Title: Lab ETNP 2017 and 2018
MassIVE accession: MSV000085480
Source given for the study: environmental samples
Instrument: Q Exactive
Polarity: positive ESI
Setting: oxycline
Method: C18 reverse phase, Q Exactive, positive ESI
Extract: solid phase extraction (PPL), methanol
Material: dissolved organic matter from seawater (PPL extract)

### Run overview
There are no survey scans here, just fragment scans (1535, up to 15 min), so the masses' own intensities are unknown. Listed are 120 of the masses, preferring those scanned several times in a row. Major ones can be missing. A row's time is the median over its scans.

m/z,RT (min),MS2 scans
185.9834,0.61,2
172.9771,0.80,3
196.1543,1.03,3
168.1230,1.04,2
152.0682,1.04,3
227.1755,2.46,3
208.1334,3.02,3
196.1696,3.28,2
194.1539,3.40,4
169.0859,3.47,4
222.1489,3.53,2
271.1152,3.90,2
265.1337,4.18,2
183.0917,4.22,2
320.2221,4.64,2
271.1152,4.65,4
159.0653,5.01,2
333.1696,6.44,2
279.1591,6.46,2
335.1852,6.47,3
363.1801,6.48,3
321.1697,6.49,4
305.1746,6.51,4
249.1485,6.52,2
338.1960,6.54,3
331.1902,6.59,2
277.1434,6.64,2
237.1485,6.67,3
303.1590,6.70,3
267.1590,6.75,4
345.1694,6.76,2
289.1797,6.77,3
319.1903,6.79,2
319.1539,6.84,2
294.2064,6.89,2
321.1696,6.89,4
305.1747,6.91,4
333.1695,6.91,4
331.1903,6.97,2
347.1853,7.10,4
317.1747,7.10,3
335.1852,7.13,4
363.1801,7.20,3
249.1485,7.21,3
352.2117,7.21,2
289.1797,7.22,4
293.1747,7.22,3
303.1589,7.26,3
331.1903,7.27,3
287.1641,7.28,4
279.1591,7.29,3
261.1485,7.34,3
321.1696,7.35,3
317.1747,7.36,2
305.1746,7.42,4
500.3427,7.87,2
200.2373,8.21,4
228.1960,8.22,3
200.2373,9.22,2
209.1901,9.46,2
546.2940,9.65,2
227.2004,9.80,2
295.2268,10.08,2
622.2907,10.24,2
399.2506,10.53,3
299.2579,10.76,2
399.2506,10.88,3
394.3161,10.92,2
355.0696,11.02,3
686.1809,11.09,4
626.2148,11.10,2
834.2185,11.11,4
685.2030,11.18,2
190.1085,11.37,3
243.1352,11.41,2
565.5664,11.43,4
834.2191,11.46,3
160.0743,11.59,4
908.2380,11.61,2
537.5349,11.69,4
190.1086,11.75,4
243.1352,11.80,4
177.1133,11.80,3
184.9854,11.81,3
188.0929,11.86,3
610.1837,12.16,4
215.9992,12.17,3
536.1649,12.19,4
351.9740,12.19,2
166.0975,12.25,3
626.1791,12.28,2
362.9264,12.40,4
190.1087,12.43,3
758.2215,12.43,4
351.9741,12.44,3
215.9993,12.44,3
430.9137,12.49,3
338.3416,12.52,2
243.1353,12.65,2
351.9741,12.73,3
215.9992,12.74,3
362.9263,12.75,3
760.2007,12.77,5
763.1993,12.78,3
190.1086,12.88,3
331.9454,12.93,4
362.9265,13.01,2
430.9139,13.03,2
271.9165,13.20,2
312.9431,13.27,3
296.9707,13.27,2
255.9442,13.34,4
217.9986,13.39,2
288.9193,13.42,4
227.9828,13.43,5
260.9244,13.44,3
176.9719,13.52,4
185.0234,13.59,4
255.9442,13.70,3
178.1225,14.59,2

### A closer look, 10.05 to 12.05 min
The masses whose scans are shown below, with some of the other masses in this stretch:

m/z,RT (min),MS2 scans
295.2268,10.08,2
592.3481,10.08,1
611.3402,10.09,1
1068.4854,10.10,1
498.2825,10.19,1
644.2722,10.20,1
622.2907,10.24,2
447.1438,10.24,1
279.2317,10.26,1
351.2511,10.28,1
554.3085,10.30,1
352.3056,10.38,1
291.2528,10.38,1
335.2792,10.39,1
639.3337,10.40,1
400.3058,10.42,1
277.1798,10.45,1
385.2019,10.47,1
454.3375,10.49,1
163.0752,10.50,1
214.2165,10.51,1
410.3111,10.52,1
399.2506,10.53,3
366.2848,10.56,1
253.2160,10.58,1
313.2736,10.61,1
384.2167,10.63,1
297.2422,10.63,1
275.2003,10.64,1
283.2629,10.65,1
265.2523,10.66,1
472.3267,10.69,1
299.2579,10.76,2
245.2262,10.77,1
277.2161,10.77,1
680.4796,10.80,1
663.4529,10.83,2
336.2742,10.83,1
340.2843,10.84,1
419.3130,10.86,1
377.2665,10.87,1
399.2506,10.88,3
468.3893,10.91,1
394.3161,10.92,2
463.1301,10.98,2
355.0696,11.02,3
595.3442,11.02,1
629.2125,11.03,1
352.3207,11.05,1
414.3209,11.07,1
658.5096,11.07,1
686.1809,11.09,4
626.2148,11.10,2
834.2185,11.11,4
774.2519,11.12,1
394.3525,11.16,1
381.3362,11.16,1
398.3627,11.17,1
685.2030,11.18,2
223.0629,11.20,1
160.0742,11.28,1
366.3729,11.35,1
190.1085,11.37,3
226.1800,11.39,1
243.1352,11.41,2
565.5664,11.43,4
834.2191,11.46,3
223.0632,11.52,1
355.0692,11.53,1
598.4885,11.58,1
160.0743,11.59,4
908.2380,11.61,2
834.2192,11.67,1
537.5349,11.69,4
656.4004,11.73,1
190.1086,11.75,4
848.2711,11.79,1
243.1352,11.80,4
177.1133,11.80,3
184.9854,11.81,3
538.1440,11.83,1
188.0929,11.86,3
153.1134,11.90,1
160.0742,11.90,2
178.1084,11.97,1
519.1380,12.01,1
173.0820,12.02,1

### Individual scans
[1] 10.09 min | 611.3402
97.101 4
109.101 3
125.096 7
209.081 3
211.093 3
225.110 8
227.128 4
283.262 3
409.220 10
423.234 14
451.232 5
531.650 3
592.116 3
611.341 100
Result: Low-mass fragments fit 125.096 C8H13O+, 109.101 C8H13+, 97.101 C7H13+.

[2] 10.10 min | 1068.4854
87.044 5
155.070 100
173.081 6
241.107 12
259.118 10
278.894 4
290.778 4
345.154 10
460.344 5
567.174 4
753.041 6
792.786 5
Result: Ion C48H78NO25+, likely [M+NH4]+ of C48H74O25; structure open. Class: Carboxylic acids and derivatives.
Peaks:
- 345.154: C16H25O8+
- 259.118: C12H19O6+
- 241.107: C12H17O5+
- 173.081: C8H13O4+
- 155.070: C8H11O3+
- 87.044: C4H7O2+
Structure candidates for C48H74O25 [M+NH4]+, most likely first:
- CC(O)CC(=O)OC(C)CC(=O)OC(C)CC(=O)OC(C)CC(=O)OC(C)CC(=O)OC(C)CC(=O)OC(C)CC(=O)OC(C)CC(=O)OC(C)CC(=O)OC(C)CC(=O)OC(C)CC(=O)OC(C)CC(=O)O (in silico): 0.21
- other: 0.79

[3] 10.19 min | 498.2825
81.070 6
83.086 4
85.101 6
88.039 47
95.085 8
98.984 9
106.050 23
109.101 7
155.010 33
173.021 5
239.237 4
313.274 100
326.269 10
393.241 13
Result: Tentatively the lipid LPS 16:0 (C22H44NO9P, [M+H]+).
Peaks:
- 393.241: C19H38O6P+
- 326.269: C19H36NO3+
- 313.274: C19H37O3+
- 239.237: C16H31O+
- 173.021: C3H10O6P+
- 155.010: C3H8O5P+
- 109.101: C8H13+
- 106.050: C3H8NO3+
- 98.984: H4O4P+
- 95.085: C7H11+
- 88.039: C3H6NO2+
- 85.101: C6H13+
- 83.086: C6H11+
- 81.070: C6H9+

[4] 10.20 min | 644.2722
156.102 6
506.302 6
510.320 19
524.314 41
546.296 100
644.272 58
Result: Mass differences fit H3PO4 to 546.296. Low-mass fragments fit 156.102 C8H14NO2+.

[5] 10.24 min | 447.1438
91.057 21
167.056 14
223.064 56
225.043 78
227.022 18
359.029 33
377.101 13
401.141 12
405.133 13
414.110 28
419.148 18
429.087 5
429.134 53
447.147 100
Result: Mass differences fit H2O to 429.134, CO to 419.148, C2H2O to 405.133.

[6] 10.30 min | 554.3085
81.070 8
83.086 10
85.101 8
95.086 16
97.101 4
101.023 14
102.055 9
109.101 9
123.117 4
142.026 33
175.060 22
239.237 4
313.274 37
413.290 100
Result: Probably PE 20:1;O2, C25H48NO10P, as [M+H]+.
Peaks:
- 413.290: C23H41O6+
- 313.274: C19H37O3+
- 239.237: C16H31O+
- 175.060: C7H11O5+
- 142.026: C2H9NO4P+
- 123.117: C9H15+
- 109.101: C8H13+
- 102.055: C4H8NO2+
- 101.023: C4H5O3+
- 97.101: C7H13+
- 95.086: C7H11+
- 85.101: C6H13+
- 83.086: C6H11+
- 81.070: C6H9+

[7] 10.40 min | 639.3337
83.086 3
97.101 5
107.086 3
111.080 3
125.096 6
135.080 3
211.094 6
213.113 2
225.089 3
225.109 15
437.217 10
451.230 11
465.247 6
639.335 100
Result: Tentative composition C31H52NaO12+. Another ion of the same compound would help confirm this.
Peaks:
- 639.335: precursor
- 451.230: C22H36NaO8+
- 437.217: C23H33O8+
- 225.109: C10H18NaO4+
- 225.089: C13H14NaO2+
- 213.113: C11H17O4+
- 211.094: C9H16NaO4+
- 135.080: C9H11O+
- 125.096: C8H13O+
- 111.080: C7H11O+
- 107.086: C8H11+
- 97.101: C7H13+
- 83.086: C6H11+

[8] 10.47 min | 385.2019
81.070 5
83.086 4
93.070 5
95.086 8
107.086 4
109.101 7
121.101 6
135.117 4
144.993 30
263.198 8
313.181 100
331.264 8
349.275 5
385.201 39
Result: Tentative composition C18H34NaO5S+.
Peaks:
- 385.201: precursor
- 313.181: C15H30NaO3S+
- 263.198: C15H28NaO2+
- 144.993: C3H6NaO3S+
- 135.117: C10H15+
- 121.101: C9H13+
- 109.101: C8H13+
- 95.086: C7H11+
- 93.070: C7H9+
- 81.070: C6H9+
Structure candidates for C18H34O5S [M+Na]+, most likely first:
- CCCCCCCCCCCCOC(=O)CCS(=O)CCC(=O)O (in silico): 0.13
- other: 0.87

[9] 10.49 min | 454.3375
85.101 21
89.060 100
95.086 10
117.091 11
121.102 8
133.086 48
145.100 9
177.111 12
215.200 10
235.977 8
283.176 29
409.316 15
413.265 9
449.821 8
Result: Ion C22H48NO8+, likely [M+NH4]+ of C22H44O8; structure open. Class: Carboxylic acids and derivatives.
Peaks:
- 409.316: C21H45O7+
- 283.176: C12H27O7+
- 215.200: C13H27O2+
- 145.100: C11H13+
- 133.086: C6H13O3+
- 121.102: C9H13+
- 117.091: C6H13O2+
- 95.086: C7H11+
- 89.060: C4H9O2+
- 85.101: C6H13+
Structure candidates for C22H44O8 [M+NH4]+, most likely first:
- CCCCCCCCCOCCOCCOCCOCCOCCOCCOC=O (in silico): 0.14
- other: 0.86

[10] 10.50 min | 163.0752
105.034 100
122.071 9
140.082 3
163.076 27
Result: Ion formula C10H11O2+; adduct and structure open.
Peaks:
- 163.076: precursor
- 105.034: C7H5O+
Structure candidates, most likely first:
- Allyl benzoate, C=CCOC(=O)c1ccccc1 as [M+H]+: 0.20
- Benzoylacetone, CC(=O)CC(=O)c1ccccc1 as [M+H]+: 0.11
- 3-hydroxypropyl benzoate, O=C(OCCCO)c1ccccc1 as [M+H-H2O]+: 0.06
- other: 0.63

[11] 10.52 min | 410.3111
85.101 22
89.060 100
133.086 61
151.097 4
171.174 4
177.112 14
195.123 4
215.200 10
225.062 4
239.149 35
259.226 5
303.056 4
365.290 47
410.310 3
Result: Ion C20H44NO7+, likely [M+NH4]+ of C20H40O7; structure open. Class: Carboxylic acids and derivatives.
Peaks:
- 410.310: precursor
- 365.290: C19H41O6+
- 259.226: C15H31O3+
- 239.149: C10H23O6+
- 215.200: C13H27O2+
- 177.112: C8H17O4+
- 133.086: C6H13O3+
- 89.060: C4H9O2+
- 85.101: C6H13+
Structure candidates for C20H40O7 [M+NH4]+, most likely first:
- CCCCCCCCCOCCOCCOCCOCCOCCOC=O (in silico): 0.14
- other: 0.86

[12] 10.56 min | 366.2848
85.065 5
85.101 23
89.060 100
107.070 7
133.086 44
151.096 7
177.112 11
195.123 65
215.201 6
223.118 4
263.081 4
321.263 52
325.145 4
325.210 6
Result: Ion C18H40NO6+, likely [M+NH4]+ of C18H36O6; structure open. Class: Carboxylic acids and derivatives.
Peaks:
- 321.263: C17H37O5+
- 215.201: C13H27O2+
- 195.123: C8H19O5+
- 177.112: C8H17O4+
- 151.096: C6H15O4+
- 133.086: C6H13O3+
- 107.070: C4H11O3+
- 89.060: C4H9O2+
- 85.101: C6H13+
- 85.065: C5H9O+

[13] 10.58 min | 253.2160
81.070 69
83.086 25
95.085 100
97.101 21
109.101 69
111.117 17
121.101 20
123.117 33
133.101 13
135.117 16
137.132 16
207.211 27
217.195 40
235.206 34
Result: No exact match. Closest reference: FA 20:2 ([M+H]+ 309.2788), shifted by -56.0626 (-C4H8). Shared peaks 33, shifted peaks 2. Formula C16H28O2, [M+H]+. Likely change: C4H8 fewer (shorter chain).
Peaks:
- 235.206: C16H27O+
- 217.195: C16H25+
- 137.132: C10H17+
- 135.117: C10H15+
- 133.101: C10H13+
- 123.117: C9H15+
- 121.101: C9H13+
- 111.117: C8H15+
- 109.101: C8H13+
- 97.101: C7H13+
- 95.085: C7H11+
- 83.086: C6H11+
- 81.070: C6H9+

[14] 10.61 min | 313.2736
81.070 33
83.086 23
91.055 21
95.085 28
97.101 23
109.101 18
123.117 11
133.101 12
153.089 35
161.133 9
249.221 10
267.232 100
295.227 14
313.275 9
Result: Ion C19H37O3+, likely [M+H]+ of C19H36O3; structure open.
Peaks:
- 313.275: precursor
- 267.232: C17H31O2+
- 249.221: C17H29O+
- 161.133: C12H17+
- 133.101: C10H13+
- 123.117: C9H15+
- 109.101: C8H13+
- 97.101: C7H13+
- 95.085: C7H11+
- 91.055: C7H7+
- 83.086: C6H11+
- 81.070: C6H9+
Structure candidates for C19H36O3 [M+H]+, most likely first:
- ethyl 4-oxoheptadecanoate, CCCCCCCCCCCCCC(=O)CCC(=O)OCC: 0.19
- other: 0.81

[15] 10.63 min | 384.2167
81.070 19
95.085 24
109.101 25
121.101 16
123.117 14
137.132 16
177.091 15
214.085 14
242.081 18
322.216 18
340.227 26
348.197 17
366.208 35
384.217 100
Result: Ion formula C23H30NO4+; adduct and structure open.
Peaks:
- 384.217: precursor
- 366.208: C23H28NO3+
- 348.197: C23H26NO2+
- 340.227: C22H30NO2+
- 322.216: C22H28NO+
- 242.081: C14H12NO3+
- 214.085: C13H12NO2+
- 177.091: C11H13O2+
- 137.132: C10H17+
- 123.117: C9H15+
- 121.101: C9H13+
- 109.101: C8H13+
- 95.085: C7H11+
- 81.070: C6H9+

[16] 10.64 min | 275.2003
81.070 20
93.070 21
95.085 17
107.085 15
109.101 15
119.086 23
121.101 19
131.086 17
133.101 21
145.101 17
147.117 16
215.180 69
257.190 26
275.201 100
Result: Ion formula C18H27O2+; adduct and structure open.
Peaks:
- 275.201: precursor
- 257.190: C18H25O+
- 215.180: C16H23+
- 147.117: C11H15+
- 145.101: C11H13+
- 133.101: C10H13+
- 131.086: C10H11+
- 121.101: C9H13+
- 119.086: C9H11+
- 109.101: C8H13+
- 107.085: C8H11+
- 95.085: C7H11+
- 93.070: C7H9+
- 81.070: C6H9+

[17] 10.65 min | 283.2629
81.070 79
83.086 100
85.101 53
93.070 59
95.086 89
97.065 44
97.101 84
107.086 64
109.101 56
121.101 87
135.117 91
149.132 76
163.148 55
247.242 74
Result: Ion formula C18H35O2+; adduct and structure open.
Peaks:
- 247.242: C18H31+
- 149.132: C11H17+
- 135.117: C10H15+
- 121.101: C9H13+
- 109.101: C8H13+
- 107.086: C8H11+
- 97.101: C7H13+
- 97.065: C6H9O+
- 95.086: C7H11+
- 93.070: C7H9+
- 85.101: C6H13+
- 83.086: C6H11+
- 81.070: C6H9+

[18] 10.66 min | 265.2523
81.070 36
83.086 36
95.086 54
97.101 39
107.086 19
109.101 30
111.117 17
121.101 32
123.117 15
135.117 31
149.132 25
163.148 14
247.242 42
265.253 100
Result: Ion formula C18H33O+; adduct and structure open. Class: Fatty Acyls.
Peaks:
- 265.253: precursor
- 247.242: C18H31+
- 163.148: C12H19+
- 149.132: C11H17+
- 135.117: C10H15+
- 123.117: C9H15+
- 121.101: C9H13+
- 111.117: C8H15+
- 109.101: C8H13+
- 107.086: C8H11+
- 97.101: C7H13+
- 95.086: C7H11+
- 83.086: C6H11+
- 81.070: C6H9+

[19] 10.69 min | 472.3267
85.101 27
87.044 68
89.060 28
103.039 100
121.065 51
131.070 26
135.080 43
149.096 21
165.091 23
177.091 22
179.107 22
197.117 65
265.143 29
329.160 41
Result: [M+NH4]+ of C25H42O7; a weak lead is CCCCCCCCCc1ccc(OCCOCCOCCOCCOCC(=O)O)cc1 or something close to it.
Peaks:
- 329.160: C16H25O7+
- 197.117: C11H17O3+
- 179.107: C11H15O2+
- 177.091: C11H13O2+
- 165.091: C10H13O2+
- 149.096: C10H13O+
- 135.080: C9H11O+
- 131.070: C6H11O3+
- 121.065: C8H9O+
- 103.039: C4H7O3+
- 87.044: C4H7O2+
- 85.101: C6H13+
Structure candidates for C25H42O7 [M+NH4]+, most likely first:
- CCCCCCCCCc1ccc(OCCOCCOCCOCCOCC(=O)O)cc1: 0.21
- CCC(C)CCC(CC)c1ccc(OCCOCCOCCOCCOCC(=O)O)cc1: 0.09
- CCCCCCC(C)(C)c1ccc(OCCOCCOCCOCCOCC(=O)O)cc1 (in silico): 0.05
- other: 0.65

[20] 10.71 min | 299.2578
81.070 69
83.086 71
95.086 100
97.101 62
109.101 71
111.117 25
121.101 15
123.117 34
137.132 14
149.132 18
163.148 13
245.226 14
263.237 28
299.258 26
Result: Ion formula C18H35O3+; adduct and structure open.
Peaks:
- 299.258: precursor
- 263.237: C18H31O+
- 245.226: C18H29+
- 163.148: C12H19+
- 149.132: C11H17+
- 137.132: C10H17+
- 123.117: C9H15+
- 121.101: C9H13+
- 111.117: C8H15+
- 109.101: C8H13+
- 97.101: C7H13+
- 95.086: C7H11+
- 83.086: C6H11+
- 81.070: C6H9+

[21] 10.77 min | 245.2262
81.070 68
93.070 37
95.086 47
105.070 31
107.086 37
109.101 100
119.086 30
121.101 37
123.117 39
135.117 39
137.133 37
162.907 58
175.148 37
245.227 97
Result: Ion formula C18H29+; adduct and structure open.
Peaks:
- 245.227: precursor
- 175.148: C13H19+
- 137.133: C10H17+
- 135.117: C10H15+
- 123.117: C9H15+
- 121.101: C9H13+
- 119.086: C9H11+
- 109.101: C8H13+
- 107.086: C8H11+
- 105.070: C8H9+
- 95.086: C7H11+
- 93.070: C7H9+
- 81.070: C6H9+

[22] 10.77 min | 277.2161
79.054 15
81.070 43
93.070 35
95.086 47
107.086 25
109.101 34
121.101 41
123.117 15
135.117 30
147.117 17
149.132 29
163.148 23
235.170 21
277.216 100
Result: Ion formula C18H29O2+; adduct and structure open.
Peaks:
- 277.216: precursor
- 235.170: C15H23O2+
- 163.148: C12H19+
- 149.132: C11H17+
- 147.117: C11H15+
- 135.117: C10H15+
- 123.117: C9H15+
- 121.101: C9H13+
- 109.101: C8H13+
- 107.086: C8H11+
- 95.086: C7H11+
- 93.070: C7H9+
- 81.070: C6H9+
- 79.054: C6H7+

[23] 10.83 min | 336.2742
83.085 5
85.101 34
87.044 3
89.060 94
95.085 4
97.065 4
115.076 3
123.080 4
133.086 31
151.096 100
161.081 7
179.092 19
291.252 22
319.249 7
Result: Ion C17H38NO5+, likely [M+NH4]+ of C17H34O5; structure open. Class: Carboxylic acids and derivatives.
Peaks:
- 319.249: C17H35O5+
- 291.252: C16H35O4+
- 179.092: C7H15O5+
- 161.081: C7H13O4+
- 151.096: C6H15O4+
- 85.101: C6H13+
- 83.085: C6H11+
Structure candidates for C17H34O5 [M+NH4]+, most likely first:
- CCCCCCCCCCOCCOCCOCCOC=O (in silico): 0.17
- other: 0.83

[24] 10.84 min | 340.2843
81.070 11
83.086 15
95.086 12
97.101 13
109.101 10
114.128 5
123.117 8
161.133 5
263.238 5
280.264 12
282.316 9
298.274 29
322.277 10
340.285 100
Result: Ion formula C20H38NO3+; adduct and structure open.
Peaks:
- 340.285: precursor
- 298.274: C18H36NO2+
- 280.264: C18H34NO+
- 263.238: C18H31O+
- 161.133: C12H17+
- 123.117: C9H15+
- 114.128: C7H16N+
- 109.101: C8H13+
- 97.101: C7H13+
- 95.086: C7H11+
- 83.086: C6H11+
- 81.070: C6H9+

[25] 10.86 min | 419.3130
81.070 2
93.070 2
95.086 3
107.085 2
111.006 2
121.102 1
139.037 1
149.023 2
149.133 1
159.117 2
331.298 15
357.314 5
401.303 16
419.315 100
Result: Ion C24H44NaO4+, likely [M+Na]+ of C24H44O4; structure open.
Peaks:
- 419.315: precursor
- 401.303: C24H42NaO3+
- 357.314: C23H42NaO+
- 331.298: C21H40NaO+
- 159.117: C12H15+
- 149.133: C11H17+
- 139.037: C5H8NaO3+
- 121.102: C9H13+
- 111.006: C3H4NaO3+
- 107.085: C8H11+
- 95.086: C7H11+
- 93.070: C7H9+
- 81.070: C6H9+

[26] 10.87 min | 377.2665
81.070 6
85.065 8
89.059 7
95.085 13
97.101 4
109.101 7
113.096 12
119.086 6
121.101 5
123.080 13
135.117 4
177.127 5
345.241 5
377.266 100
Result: Ion formula C21H38NaO4+; adduct and structure open. Another ion of the same compound would help confirm this.
Peaks:
- 377.266: precursor
- 345.241: C20H34NaO3+
- 177.127: C12H17O+
- 135.117: C10H15+
- 123.080: C8H11O+
- 121.101: C9H13+
- 119.086: C9H11+
- 113.096: C7H13O+
- 109.101: C8H13+
- 97.101: C7H13+
- 95.085: C7H11+
- 85.065: C5H9O+
- 81.070: C6H9+

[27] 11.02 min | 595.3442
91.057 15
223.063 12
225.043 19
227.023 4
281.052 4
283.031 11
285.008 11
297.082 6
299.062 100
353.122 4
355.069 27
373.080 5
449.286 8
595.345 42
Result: Likely siloxane background ion.

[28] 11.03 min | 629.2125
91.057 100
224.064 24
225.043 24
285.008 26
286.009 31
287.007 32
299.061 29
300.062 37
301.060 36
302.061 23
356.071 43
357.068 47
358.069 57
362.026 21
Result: No confident match or formula.

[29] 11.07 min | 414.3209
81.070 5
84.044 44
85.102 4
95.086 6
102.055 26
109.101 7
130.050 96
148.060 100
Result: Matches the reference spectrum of Glu-C18:0. Formula C23H43NO5, ion [M+H]+, structure CCCCCCCCCCCCCCCCCC(=O)NC(CCC(=O)O)C(=O)O. The spectrum does not place double bonds or branches.
Peaks:
- 148.060: C5H10NO4+
- 130.050: C5H8NO3+
- 109.101: C8H13+
- 102.055: C4H8NO2+
- 95.086: C7H11+
- 85.102: C6H13+
- 84.044: C4H6NO+
- 81.070: C6H9+

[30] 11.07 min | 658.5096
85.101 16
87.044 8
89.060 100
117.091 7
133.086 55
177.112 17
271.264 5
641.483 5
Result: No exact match. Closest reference: Polidocanol, CCCCCCCCCCCCOCCOCCOCCOCCOCCOCCOCCOCCOCCO ([M+NH4]+ 600.4681), shifted by +58.0419 (+C3H6O). 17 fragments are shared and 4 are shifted. Formula C33H68O11, [M+NH4]+. The formula is firmer than the structure.
Peaks:
- 641.483: C33H69O11+
- 271.264: C17H35O2+
- 177.112: C8H17O4+
- 133.086: C6H13O3+
- 117.091: C6H13O2+
- 89.060: C4H9O2+
- 87.044: C4H7O2+
- 85.101: C6H13+

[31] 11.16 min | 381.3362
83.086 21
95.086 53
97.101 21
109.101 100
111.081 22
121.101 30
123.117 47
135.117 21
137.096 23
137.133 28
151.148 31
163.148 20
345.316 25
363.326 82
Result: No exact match. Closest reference: FA 22:1 ([M+H]+ 339.3258), shifted by +42.0106 (+C2H2O). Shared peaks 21, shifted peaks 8. Ion C24H45O3+, neutral C24H44O3. The formula is firmer than the structure.
Peaks:
- 363.326: C24H43O2+
- 345.316: C24H41O+
- 163.148: C12H19+
- 151.148: C11H19+
- 137.133: C10H17+
- 137.096: C9H13O+
- 135.117: C10H15+
- 123.117: C9H15+
- 121.101: C9H13+
- 111.081: C7H11O+
- 109.101: C8H13+
- 97.101: C7H13+
- 95.086: C7H11+
- 83.086: C6H11+

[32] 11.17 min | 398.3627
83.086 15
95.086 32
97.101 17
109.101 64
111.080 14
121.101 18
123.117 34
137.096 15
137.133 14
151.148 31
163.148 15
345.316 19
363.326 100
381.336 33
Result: Elutes with scan 31, and together they fit one molecule, C24H44O3, as [M+H]+ there and [M+NH4]+ here. The ion is then C24H48NO3+.
Peaks:
- 381.336: C24H45O3+
- 363.326: C24H43O2+
- 345.316: C24H41O+
- 163.148: C12H19+
- 151.148: C11H19+
- 137.133: C10H17+
- 137.096: C9H13O+
- 123.117: C9H15+
- 121.101: C9H13+
- 111.080: C7H11O+
- 109.101: C8H13+
- 97.101: C7H13+
- 95.086: C7H11+
- 83.086: C6H11+

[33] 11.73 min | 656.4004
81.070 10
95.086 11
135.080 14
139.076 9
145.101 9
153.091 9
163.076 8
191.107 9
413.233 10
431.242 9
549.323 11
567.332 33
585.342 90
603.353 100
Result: Ion C34H58NO11+, likely [M+NH4]+ of C34H54O11; structure open.
Peaks:
- 603.353: C34H51O9+
- 585.342: C34H49O8+
- 567.332: C34H47O7+
- 191.107: C12H15O2+
- 163.076: C10H11O2+
- 153.091: C9H13O2+
- 145.101: C11H13+
- 139.076: C8H11O2+
- 135.080: C9H11O+
- 95.086: C7H11+
- 81.070: C6H9+

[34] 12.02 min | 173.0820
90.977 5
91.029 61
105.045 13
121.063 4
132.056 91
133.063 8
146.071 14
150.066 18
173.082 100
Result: Ion formula C9H9N4+; adduct and structure open.
Peaks:
- 173.082: precursor
- 146.071: C8H8N3+
- 132.056: C7H6N3+
- 105.045: C6H5N2+
- 91.029: C5H3N2+

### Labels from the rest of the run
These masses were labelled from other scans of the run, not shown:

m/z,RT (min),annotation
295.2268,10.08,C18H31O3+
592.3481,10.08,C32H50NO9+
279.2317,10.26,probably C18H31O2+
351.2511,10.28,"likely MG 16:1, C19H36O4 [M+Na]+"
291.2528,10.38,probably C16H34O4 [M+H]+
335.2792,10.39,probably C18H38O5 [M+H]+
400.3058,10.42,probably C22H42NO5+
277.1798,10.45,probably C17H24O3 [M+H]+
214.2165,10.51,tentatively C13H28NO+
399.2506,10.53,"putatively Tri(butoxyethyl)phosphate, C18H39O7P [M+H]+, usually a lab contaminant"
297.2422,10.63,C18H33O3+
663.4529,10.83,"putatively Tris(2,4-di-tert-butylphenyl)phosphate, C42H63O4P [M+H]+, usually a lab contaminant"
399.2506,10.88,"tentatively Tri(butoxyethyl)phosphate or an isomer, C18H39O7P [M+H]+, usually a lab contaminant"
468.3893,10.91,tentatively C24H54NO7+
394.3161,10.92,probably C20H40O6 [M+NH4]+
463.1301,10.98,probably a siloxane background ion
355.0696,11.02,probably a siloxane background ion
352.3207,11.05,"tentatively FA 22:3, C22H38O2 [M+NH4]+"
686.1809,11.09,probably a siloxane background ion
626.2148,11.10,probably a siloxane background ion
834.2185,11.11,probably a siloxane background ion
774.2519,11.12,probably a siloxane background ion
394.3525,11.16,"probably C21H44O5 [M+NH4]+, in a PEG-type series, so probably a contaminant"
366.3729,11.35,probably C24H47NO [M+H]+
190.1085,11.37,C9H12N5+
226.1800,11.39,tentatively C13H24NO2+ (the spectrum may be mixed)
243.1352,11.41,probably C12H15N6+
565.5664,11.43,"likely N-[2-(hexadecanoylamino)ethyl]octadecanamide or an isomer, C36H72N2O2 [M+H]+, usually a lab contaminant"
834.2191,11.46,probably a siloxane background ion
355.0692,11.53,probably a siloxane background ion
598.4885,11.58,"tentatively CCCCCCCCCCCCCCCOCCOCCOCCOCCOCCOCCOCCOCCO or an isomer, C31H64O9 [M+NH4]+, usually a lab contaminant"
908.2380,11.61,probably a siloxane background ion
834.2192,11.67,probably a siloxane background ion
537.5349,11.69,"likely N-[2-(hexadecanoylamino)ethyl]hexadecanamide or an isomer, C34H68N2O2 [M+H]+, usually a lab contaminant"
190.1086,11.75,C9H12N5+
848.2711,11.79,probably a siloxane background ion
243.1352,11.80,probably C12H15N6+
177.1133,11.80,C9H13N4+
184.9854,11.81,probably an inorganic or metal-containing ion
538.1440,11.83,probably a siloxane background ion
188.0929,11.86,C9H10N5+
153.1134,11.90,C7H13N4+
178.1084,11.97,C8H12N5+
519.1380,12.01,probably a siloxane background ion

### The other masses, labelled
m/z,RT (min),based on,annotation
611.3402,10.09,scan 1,unlabelled
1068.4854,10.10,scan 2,probably C48H74O25 [M+NH4]+
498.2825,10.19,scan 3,"tentatively LPS 16:0, C22H44NO9P [M+H]+"
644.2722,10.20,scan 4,unlabelled
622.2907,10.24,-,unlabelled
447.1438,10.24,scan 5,unlabelled
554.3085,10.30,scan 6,"likely PE 20:1;O2, C25H48NO10P [M+H]+"
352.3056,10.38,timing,probably [M+NH4]+ of the molecule that gives 335.2792 (C18H38O5)
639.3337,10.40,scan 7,tentatively C31H52NaO12+
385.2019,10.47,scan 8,tentatively C18H34NaO5S+
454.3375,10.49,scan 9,probably C22H44O8 [M+NH4]+
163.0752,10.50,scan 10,C10H11O2+
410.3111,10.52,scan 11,probably C20H40O7 [M+NH4]+
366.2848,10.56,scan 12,probably C18H36O6 [M+NH4]+
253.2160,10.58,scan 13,probably C16H28O2 [M+H]+
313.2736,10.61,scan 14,probably C19H36O3 [M+H]+
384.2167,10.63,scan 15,C23H30NO4+
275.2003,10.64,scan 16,C18H27O2+
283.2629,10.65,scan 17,C18H35O2+
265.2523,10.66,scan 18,C18H33O+
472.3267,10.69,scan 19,"tentatively CCCCCCCCCc1ccc(OCCOCCOCCOCCOCC(=O)O)cc1 or an isomer, C25H42O7 [M+NH4]+, usually a lab contaminant"
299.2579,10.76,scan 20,C18H35O3+
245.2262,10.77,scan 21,C18H29+
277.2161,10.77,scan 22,C18H29O2+
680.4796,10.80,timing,"probably [M+NH4]+ of the molecule that gives 663.4529 (putatively Tris(2,4-di-tert-butylphenyl)phosphate), usually a lab contaminant"
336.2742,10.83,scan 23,probably C17H34O5 [M+NH4]+
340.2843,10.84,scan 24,C20H38NO3+
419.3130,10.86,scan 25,probably C24H44O4 [M+Na]+
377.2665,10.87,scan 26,probably C21H38NaO4+
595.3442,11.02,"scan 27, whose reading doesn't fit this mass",unlabelled
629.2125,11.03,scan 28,unlabelled
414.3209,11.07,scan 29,"putatively Glu-C18:0 or an isomer, C23H43NO5 [M+H]+"
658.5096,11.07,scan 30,probably C33H68O11 [M+NH4]+
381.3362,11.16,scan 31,probably C24H44O3 [M+H]+
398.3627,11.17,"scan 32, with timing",probably [M+NH4]+ of the molecule that gives 381.3362 (C24H44O3)
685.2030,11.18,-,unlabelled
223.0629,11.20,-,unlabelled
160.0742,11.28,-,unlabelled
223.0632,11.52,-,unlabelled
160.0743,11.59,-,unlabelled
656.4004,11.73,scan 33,probably C34H54O11 [M+NH4]+
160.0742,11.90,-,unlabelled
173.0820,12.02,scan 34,C9H9N4+

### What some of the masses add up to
- At 10.39 min, 2 masses probably come from one molecule, C18H38O5: 335.2792 [M+H]+ and 352.3056 [M+NH4]+.
- At 10.83 min, 2 masses probably come from one molecule, putatively Tris(2,4-di-tert-butylphenyl)phosphate (C42H63O4P), usually a lab contaminant: 663.4529 [M+H]+ and 680.4796 [M+NH4]+.
- At 11.16 min, 2 masses probably come from one molecule, C24H44O3: 381.3362 [M+H]+ and 398.3627 [M+NH4]+.